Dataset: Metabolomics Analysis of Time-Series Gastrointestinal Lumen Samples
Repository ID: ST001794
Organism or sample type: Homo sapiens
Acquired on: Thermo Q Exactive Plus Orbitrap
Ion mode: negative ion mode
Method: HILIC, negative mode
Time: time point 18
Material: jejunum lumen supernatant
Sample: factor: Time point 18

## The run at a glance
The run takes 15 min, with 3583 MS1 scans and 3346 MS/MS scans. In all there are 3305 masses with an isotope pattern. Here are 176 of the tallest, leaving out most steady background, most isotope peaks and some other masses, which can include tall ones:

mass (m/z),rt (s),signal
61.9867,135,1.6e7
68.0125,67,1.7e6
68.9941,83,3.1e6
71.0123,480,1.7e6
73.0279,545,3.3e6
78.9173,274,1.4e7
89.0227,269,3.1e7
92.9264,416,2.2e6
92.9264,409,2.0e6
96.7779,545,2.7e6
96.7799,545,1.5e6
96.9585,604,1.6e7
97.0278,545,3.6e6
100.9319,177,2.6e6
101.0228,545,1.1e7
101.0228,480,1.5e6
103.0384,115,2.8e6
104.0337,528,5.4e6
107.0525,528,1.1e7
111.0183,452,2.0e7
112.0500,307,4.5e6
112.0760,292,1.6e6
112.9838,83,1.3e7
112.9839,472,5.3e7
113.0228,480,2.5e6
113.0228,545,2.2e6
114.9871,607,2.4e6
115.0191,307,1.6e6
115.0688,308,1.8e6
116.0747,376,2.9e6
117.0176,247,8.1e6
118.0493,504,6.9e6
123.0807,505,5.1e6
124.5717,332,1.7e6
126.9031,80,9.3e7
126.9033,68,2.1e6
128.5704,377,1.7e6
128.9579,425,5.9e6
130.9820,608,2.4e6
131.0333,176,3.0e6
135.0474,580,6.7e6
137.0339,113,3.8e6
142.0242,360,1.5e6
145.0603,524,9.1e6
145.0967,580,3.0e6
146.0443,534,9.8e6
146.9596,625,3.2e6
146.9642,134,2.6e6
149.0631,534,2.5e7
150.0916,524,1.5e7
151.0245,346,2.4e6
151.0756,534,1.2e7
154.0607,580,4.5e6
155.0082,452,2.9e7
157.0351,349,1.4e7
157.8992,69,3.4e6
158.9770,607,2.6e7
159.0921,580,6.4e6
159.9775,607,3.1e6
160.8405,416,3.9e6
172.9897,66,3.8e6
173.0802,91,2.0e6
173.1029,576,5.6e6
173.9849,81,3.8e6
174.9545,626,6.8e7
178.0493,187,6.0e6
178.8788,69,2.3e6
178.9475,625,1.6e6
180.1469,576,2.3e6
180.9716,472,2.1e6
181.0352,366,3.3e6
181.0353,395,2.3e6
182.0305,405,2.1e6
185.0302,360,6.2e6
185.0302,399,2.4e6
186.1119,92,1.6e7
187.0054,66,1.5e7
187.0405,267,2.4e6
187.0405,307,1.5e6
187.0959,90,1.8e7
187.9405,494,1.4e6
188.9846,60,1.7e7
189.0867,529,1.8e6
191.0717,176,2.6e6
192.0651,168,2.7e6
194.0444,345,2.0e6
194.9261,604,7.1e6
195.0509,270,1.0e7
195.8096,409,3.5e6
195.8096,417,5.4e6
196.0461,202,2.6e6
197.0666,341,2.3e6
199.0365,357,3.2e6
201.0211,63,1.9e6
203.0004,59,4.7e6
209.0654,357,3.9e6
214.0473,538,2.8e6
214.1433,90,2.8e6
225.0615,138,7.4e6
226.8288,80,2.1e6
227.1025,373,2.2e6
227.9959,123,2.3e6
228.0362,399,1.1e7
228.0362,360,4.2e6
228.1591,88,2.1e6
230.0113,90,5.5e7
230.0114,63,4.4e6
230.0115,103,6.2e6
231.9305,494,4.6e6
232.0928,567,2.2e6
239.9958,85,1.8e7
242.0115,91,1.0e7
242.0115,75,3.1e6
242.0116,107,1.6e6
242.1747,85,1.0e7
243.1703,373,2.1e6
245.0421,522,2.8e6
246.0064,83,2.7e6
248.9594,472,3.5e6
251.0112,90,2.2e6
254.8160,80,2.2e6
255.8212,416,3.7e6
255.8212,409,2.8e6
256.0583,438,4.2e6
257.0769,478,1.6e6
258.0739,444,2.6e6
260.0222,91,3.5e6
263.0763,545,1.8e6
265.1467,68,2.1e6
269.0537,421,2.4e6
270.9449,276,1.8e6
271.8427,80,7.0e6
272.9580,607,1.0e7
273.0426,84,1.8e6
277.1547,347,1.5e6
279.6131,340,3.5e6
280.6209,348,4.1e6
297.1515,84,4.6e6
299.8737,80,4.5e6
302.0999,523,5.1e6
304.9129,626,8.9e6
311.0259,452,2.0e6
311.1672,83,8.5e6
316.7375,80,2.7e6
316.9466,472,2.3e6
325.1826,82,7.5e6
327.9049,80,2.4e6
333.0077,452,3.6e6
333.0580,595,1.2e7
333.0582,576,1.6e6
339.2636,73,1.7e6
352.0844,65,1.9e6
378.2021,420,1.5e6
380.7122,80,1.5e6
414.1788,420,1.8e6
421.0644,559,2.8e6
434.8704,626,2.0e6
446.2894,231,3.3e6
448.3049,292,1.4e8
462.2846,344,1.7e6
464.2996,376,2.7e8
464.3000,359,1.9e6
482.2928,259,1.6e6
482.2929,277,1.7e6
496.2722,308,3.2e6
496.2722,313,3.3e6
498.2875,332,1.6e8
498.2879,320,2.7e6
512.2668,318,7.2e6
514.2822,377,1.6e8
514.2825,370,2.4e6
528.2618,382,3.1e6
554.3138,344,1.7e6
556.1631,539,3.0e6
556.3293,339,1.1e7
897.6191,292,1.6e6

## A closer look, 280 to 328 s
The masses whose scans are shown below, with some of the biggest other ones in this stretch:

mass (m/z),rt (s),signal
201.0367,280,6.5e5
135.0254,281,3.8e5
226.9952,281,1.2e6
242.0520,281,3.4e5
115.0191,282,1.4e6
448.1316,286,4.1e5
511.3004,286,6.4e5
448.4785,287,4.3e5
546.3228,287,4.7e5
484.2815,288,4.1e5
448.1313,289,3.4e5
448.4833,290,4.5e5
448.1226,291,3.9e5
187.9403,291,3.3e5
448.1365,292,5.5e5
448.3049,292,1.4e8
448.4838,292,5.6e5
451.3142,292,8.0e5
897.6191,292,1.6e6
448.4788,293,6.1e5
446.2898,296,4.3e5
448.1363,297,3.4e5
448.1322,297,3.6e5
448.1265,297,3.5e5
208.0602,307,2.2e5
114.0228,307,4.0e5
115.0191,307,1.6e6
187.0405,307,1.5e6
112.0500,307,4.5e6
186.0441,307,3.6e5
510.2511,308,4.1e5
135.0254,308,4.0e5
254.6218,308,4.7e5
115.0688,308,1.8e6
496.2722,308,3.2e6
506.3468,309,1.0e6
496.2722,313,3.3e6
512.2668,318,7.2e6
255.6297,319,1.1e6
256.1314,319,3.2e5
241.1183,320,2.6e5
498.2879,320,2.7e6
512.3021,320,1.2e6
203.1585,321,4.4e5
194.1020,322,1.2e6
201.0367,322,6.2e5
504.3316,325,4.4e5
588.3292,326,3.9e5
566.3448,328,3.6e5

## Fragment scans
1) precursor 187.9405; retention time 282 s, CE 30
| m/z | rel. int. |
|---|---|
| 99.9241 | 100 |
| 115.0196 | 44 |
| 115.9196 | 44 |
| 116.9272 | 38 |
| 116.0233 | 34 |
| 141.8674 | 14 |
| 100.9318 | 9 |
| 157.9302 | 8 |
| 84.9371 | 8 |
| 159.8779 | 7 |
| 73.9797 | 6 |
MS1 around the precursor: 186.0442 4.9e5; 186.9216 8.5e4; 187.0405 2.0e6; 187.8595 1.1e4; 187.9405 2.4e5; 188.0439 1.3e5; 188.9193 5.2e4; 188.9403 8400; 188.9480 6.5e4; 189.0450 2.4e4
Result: Likely inorganic or metal-containing ion. Confidence 0.80.

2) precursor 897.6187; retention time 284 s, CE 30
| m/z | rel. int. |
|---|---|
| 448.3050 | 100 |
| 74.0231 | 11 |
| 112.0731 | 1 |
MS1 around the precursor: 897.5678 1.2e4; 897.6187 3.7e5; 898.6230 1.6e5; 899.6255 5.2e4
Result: Tentative composition C52H85N2O10-. Confidence 0.76.
Annotated peaks:
74.0231 C2H4NO2-

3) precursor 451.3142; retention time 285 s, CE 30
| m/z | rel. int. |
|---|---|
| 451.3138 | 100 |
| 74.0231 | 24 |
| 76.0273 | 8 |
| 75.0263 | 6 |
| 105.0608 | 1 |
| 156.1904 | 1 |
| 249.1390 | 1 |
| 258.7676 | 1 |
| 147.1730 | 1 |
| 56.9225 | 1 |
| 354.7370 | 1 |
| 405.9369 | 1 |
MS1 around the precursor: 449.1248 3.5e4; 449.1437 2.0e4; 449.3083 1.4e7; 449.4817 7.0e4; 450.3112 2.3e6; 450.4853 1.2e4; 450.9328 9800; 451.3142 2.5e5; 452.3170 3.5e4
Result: By mass alone: 74.0231 C2H4NO2-. Formula candidates: C25H43N2O5- 0.15.

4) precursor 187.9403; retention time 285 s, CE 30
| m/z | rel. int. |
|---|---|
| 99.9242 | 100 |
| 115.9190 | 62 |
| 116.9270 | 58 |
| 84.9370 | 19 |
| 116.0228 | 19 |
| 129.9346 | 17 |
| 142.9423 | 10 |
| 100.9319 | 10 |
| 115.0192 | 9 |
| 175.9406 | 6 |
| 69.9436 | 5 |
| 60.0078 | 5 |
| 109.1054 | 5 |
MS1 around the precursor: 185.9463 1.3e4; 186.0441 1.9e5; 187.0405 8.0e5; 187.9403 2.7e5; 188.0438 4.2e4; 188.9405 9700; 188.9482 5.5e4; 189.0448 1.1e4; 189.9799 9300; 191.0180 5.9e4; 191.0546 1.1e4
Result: Likely inorganic or metal-containing ion. Confidence 0.80.

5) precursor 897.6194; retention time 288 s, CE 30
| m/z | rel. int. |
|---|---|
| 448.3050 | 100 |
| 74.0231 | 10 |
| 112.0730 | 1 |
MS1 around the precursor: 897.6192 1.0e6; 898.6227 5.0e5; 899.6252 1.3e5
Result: Tentative composition C52H85N2O10-. Confidence 0.76.
Annotated peaks:
74.0231 C2H4NO2-

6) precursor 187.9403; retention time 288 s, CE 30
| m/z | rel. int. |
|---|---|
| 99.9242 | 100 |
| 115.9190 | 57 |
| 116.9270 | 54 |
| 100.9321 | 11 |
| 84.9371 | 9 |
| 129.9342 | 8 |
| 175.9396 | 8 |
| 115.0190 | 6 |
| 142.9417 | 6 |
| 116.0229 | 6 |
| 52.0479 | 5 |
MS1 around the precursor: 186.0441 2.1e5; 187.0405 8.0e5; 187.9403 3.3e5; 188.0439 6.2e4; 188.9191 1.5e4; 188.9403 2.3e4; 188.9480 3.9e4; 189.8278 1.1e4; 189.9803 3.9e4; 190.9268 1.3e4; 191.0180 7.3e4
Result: Likely inorganic or metal-containing ion. Confidence 0.80.

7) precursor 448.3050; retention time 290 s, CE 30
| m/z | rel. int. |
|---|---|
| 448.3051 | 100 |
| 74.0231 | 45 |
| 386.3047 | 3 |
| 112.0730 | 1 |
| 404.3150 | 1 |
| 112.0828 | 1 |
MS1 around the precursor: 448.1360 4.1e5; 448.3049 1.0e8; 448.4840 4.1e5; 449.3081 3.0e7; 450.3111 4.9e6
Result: Glycoursodeoxycholic acid, CC(CCC(=O)NCC(=O)O)C1CCC2C3C(O)CC4CC(O)CCC4(C)C3CCC12C or a close isomer (C26H43NO5, [M-H]-). Confidence 0.95.
Annotated peaks:
448.3051 C26H42NO5- precursor
386.3047 C25H40NO2- (CH2O3 lost)
74.0231 C2H4NO2-

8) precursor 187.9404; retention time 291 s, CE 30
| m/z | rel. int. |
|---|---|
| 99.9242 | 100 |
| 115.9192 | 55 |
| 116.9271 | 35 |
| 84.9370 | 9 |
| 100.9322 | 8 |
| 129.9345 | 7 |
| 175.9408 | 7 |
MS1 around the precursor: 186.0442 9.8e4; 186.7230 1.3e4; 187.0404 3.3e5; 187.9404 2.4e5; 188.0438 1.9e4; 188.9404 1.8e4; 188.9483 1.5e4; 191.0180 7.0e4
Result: Likely inorganic or metal-containing ion. Confidence 0.80.

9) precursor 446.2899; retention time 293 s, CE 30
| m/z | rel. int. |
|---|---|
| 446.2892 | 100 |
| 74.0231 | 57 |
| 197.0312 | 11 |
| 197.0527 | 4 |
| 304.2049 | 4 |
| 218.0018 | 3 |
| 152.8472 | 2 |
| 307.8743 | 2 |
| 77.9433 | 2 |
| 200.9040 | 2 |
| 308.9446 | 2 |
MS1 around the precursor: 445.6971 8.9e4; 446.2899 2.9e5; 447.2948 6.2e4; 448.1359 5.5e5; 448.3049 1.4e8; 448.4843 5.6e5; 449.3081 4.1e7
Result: Likely formula C26H41NO5 ([M-H]-, ion C26H40NO5-). A better scan would help confirm this. Confidence 0.76.
Annotated peaks:
446.2892 C26H40NO5- precursor
197.0312 C8H7NO5-•
74.0231 C2H4NO2-
Structure candidates for C26H41NO5 [M-H]-, most likely first:
25% 7-oxo-glycolithocholate, CC(CCC(=O)NCC(=O)O)C1CCC2C3C(=O)CC4CC(O)CCC4(C)C3CCC12C
3% CC(CCC(=O)NCC(=O)O)C1CCC2C3CCC4CC(O)CCC4(C)C3CC(=O)C12C (in silico)
72% none of these

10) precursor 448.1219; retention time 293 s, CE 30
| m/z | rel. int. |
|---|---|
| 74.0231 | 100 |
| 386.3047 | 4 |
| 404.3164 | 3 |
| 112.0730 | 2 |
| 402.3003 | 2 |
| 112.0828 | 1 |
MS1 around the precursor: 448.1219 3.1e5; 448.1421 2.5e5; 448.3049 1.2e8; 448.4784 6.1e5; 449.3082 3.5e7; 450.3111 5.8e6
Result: By mass alone: 74.0231 C2H4NO2-. Formula candidates: C21H22NO10- 0.51. If right, neutral C21H23NO10, [M-H]-. The spectrum may be mixed.

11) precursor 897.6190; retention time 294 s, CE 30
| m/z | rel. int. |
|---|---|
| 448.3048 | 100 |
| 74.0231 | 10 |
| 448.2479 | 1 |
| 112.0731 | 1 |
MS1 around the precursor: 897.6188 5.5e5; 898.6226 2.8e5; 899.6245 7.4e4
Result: Elutes with scan 7, and the two masses fit one molecule, C26H43NO5, as [M-H]- there and [2M-H]- here. That would make the ion C52H85N2O10-.
Annotated peaks:
74.0231 C2H4NO2-

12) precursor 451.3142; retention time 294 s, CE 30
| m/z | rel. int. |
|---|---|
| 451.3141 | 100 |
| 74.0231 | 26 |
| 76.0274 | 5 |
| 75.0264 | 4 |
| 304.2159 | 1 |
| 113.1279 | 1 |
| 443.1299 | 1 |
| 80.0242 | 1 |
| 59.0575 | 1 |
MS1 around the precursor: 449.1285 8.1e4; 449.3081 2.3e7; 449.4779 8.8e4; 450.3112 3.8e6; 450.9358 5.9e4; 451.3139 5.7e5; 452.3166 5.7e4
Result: By mass alone: 74.0231 C2H4NO2-. Formula candidates: C25H43N2O5- 0.12.

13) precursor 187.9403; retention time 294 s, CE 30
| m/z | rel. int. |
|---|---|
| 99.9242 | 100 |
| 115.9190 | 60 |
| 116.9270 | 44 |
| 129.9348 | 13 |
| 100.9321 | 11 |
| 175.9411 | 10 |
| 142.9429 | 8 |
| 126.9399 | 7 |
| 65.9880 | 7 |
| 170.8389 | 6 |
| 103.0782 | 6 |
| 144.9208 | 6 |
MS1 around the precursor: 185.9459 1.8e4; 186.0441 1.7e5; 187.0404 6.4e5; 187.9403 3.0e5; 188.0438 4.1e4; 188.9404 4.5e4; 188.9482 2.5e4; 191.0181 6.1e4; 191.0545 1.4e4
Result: Likely inorganic or metal-containing ion. Confidence 0.80.

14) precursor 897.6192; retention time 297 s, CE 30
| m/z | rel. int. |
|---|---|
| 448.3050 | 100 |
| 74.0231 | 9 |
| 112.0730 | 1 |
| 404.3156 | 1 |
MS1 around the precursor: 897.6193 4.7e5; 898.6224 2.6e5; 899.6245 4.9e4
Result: Elutes with scan 7, and together they fit one molecule, C26H43NO5, as [M-H]- there and [2M-H]- here. The ion is then C52H85N2O10-.
Annotated peaks:
74.0231 C2H4NO2-

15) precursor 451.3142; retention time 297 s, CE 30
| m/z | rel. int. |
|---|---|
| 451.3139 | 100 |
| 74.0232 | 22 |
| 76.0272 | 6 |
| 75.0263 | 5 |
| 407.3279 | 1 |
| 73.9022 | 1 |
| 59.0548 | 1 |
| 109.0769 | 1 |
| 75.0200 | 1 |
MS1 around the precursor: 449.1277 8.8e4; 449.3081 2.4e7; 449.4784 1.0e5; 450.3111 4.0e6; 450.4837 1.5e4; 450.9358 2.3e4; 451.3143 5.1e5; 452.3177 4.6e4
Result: By mass alone: 74.0232 C2H4NO2-. Formula candidates: C25H43N2O5- 0.19.

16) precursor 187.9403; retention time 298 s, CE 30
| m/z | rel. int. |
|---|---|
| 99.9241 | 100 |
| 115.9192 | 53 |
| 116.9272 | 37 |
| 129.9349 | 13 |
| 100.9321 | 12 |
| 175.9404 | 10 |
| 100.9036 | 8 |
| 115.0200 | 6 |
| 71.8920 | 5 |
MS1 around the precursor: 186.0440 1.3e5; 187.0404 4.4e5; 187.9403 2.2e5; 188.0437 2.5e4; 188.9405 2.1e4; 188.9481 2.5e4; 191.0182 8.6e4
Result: Likely inorganic or metal-containing ion. Confidence 0.80.

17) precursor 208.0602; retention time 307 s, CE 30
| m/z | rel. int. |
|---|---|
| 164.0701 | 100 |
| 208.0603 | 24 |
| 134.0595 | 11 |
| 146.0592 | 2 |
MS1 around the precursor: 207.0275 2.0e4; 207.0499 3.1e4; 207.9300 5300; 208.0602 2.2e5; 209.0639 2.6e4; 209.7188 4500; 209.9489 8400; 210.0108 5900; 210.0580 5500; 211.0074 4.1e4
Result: Likely formula C10H11NO4 ([M-H]-, ion C10H10NO4-). Confidence 0.91.
Annotated peaks:
208.0603 C10H10NO4- precursor
164.0701 C9H10NO2- (CO2 lost)
134.0595 C8H8NO- (C2H2O3 lost)
Structure candidates for C10H11NO4 [M-H]-, most likely first:
9% 4-(2-hydroxyethylcarbamoyl)benzoic acid, O=C(O)c1ccc(C(=O)NCCO)cc1
5% NC(C(=O)O)C(=O)c1ccc(CO)cc1 (in silico)
4% CCC1(O)C(=O)OCc2c1cc[nH]c2=O
82% none of these

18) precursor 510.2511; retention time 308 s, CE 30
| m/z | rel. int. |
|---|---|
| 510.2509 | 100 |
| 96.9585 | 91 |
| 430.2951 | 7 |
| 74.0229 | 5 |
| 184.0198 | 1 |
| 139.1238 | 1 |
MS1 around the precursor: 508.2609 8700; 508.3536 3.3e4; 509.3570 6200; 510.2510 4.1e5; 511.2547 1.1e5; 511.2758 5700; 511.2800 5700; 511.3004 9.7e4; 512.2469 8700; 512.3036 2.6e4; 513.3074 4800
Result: Likely formula C26H41NO7S ([M-H]-, ion C26H40NO7S-). Confidence 0.99. Likely class: Steroids and steroid derivatives.
Annotated peaks:
510.2509 C26H40NO7S- precursor
96.9585 HO4S-
74.0229 C2H4NO2-
Structure candidates for C26H41NO7S [M-H]-, most likely first:
49% CC(CCC(=O)NCC(=O)O)C1CCC2C3CC=C4CC(OS(=O)(=O)O)CCC4(C)C3CCC12C
51% none of these

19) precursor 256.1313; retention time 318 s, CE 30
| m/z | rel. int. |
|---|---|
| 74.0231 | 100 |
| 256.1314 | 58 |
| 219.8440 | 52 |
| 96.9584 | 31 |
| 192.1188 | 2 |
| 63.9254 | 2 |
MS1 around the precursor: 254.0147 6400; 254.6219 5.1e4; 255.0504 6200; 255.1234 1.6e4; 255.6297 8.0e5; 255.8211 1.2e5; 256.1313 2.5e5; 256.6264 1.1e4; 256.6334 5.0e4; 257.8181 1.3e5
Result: Tentative composition C16H18NO2-. Confidence 0.53.
Annotated peaks:
256.1314 C16H18NO2- precursor
74.0231 C2H4NO2- (C14H14 lost)

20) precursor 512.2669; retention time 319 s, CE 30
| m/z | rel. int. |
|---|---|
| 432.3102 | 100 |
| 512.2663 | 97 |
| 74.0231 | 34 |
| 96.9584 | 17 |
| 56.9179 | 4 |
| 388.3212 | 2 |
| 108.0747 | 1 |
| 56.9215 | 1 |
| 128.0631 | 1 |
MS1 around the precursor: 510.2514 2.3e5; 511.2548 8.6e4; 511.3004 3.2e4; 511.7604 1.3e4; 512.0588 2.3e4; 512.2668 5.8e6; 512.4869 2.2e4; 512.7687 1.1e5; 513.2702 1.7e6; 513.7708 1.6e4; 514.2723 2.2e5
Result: [M-H]- of C26H43NO7S: Sulfoglycolithocholic acid, CC(CCC(=O)NCC(=O)O)C1CCC2C3CCC4CC(OS(=O)(=O)O)CCC4(C)C3CCC12C. Confidence 0.97.
Annotated peaks:
512.2663 C26H42NO7S- precursor
432.3102 C26H42NO4- (SO3 lost)
96.9584 HO4S- hydrogen sulfate
74.0231 C2H4NO2- glycinate
Structure candidates for C26H43NO7S [M-H]-, most likely first:
97% Sulfoglycolithocholic acid, CC(CCC(=O)NCC(=O)O)C1CCC2C3CCC4CC(OS(=O)(=O)O)CCC4(C)C3CCC12C
3% none of these

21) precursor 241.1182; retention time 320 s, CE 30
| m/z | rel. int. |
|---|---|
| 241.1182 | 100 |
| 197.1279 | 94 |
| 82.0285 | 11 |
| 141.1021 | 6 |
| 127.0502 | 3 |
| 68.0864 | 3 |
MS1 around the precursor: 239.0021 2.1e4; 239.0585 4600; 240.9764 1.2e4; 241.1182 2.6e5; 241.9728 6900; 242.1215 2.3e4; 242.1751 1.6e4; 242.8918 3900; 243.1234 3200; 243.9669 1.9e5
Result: Likely formula C11H18N2O4 ([M-H]-, ion C11H17N2O4-). Confidence 0.99.
Annotated peaks:
241.1182 C11H17N2O4- precursor
197.1279 C10H17N2O2- (CO2 lost)
141.1021 C7H13N2O- (C4H4O3 lost)
82.0285 C4H4NO- (C7H13NO3 lost)
Structure candidates for C11H18N2O4 [M-H]-, most likely first:
41% Pyroglutamylleucine, CC(C)CC(NC(=O)C1CCC(=O)N1)C(=O)O
28% PyroglutamylIsoleucine, CCC(C)C(NC(=O)C1CCC(=O)N1)C(=O)O
5% 2-[(5-oxopyrrolidine-2-carbonyl)amino]hexanoic acid, CCCCC(NC(=O)C1CCC(=O)N1)C(=O)O
26% none of these

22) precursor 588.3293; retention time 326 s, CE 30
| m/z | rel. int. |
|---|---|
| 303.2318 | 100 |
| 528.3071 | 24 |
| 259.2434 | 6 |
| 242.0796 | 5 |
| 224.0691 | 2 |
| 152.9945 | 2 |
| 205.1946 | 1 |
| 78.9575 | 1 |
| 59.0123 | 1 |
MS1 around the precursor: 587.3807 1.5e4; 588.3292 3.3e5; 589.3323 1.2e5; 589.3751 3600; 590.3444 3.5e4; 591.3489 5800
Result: Level 3: LPC 20:4 | C28H50NO7P | [M+HCOO]-. Double-bond position and branching are not determined.
Annotated peaks:
528.3071 C27H47NO7P- (C2H4O2 lost)
303.2318 C20H31O2-
242.0796 C14H12NO3-

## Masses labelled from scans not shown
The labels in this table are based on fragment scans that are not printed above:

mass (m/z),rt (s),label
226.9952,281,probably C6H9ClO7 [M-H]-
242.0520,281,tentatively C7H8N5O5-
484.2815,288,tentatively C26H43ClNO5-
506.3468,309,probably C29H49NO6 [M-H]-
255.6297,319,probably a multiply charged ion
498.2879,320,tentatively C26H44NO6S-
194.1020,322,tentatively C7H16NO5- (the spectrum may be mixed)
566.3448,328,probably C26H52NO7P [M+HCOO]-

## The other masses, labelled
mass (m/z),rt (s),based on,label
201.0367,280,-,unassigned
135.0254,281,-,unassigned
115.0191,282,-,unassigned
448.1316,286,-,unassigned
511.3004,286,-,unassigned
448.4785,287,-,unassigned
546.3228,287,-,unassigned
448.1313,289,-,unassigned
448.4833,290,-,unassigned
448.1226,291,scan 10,unassigned
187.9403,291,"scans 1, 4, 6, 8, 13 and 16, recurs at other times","probably an inorganic or metal-containing ion (perhaps background, or a peak's tail)"
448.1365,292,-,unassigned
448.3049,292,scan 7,"Glycoursodeoxycholic acid or an isomer, C26H43NO5 [M-H]-"
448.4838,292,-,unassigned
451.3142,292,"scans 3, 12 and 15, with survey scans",probably an isotope peak of 448.3049
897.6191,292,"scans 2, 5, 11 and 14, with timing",probably [2M-H]- of the molecule that gives 448.3049 (Glycoursodeoxycholic acid or an isomer)
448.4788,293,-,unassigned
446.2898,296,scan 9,probably C26H41NO5 [M-H]-
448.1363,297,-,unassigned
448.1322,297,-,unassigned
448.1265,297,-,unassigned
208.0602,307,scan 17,probably C10H11NO4 [M-H]-
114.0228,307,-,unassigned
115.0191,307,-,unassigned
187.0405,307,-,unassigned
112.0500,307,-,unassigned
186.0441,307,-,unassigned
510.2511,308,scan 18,probably C26H41NO7S [M-H]-
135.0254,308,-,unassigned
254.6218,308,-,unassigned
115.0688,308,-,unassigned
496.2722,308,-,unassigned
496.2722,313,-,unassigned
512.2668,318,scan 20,"Sulfoglycolithocholic acid, C26H43NO7S [M-H]-"
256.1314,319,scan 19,tentatively C16H18NO2-
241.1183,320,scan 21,probably C11H18N2O4 [M-H]-
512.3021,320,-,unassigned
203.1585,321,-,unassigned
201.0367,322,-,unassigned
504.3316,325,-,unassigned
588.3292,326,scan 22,"LPC 20:4, C28H50NO7P [M+HCOO]-"

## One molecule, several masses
- At 292 s, 2 masses probably come from one molecule, Glycoursodeoxycholic acid or an isomer (C26H43NO5): 448.3049 [M-H]- and 897.6191 [2M-H]-.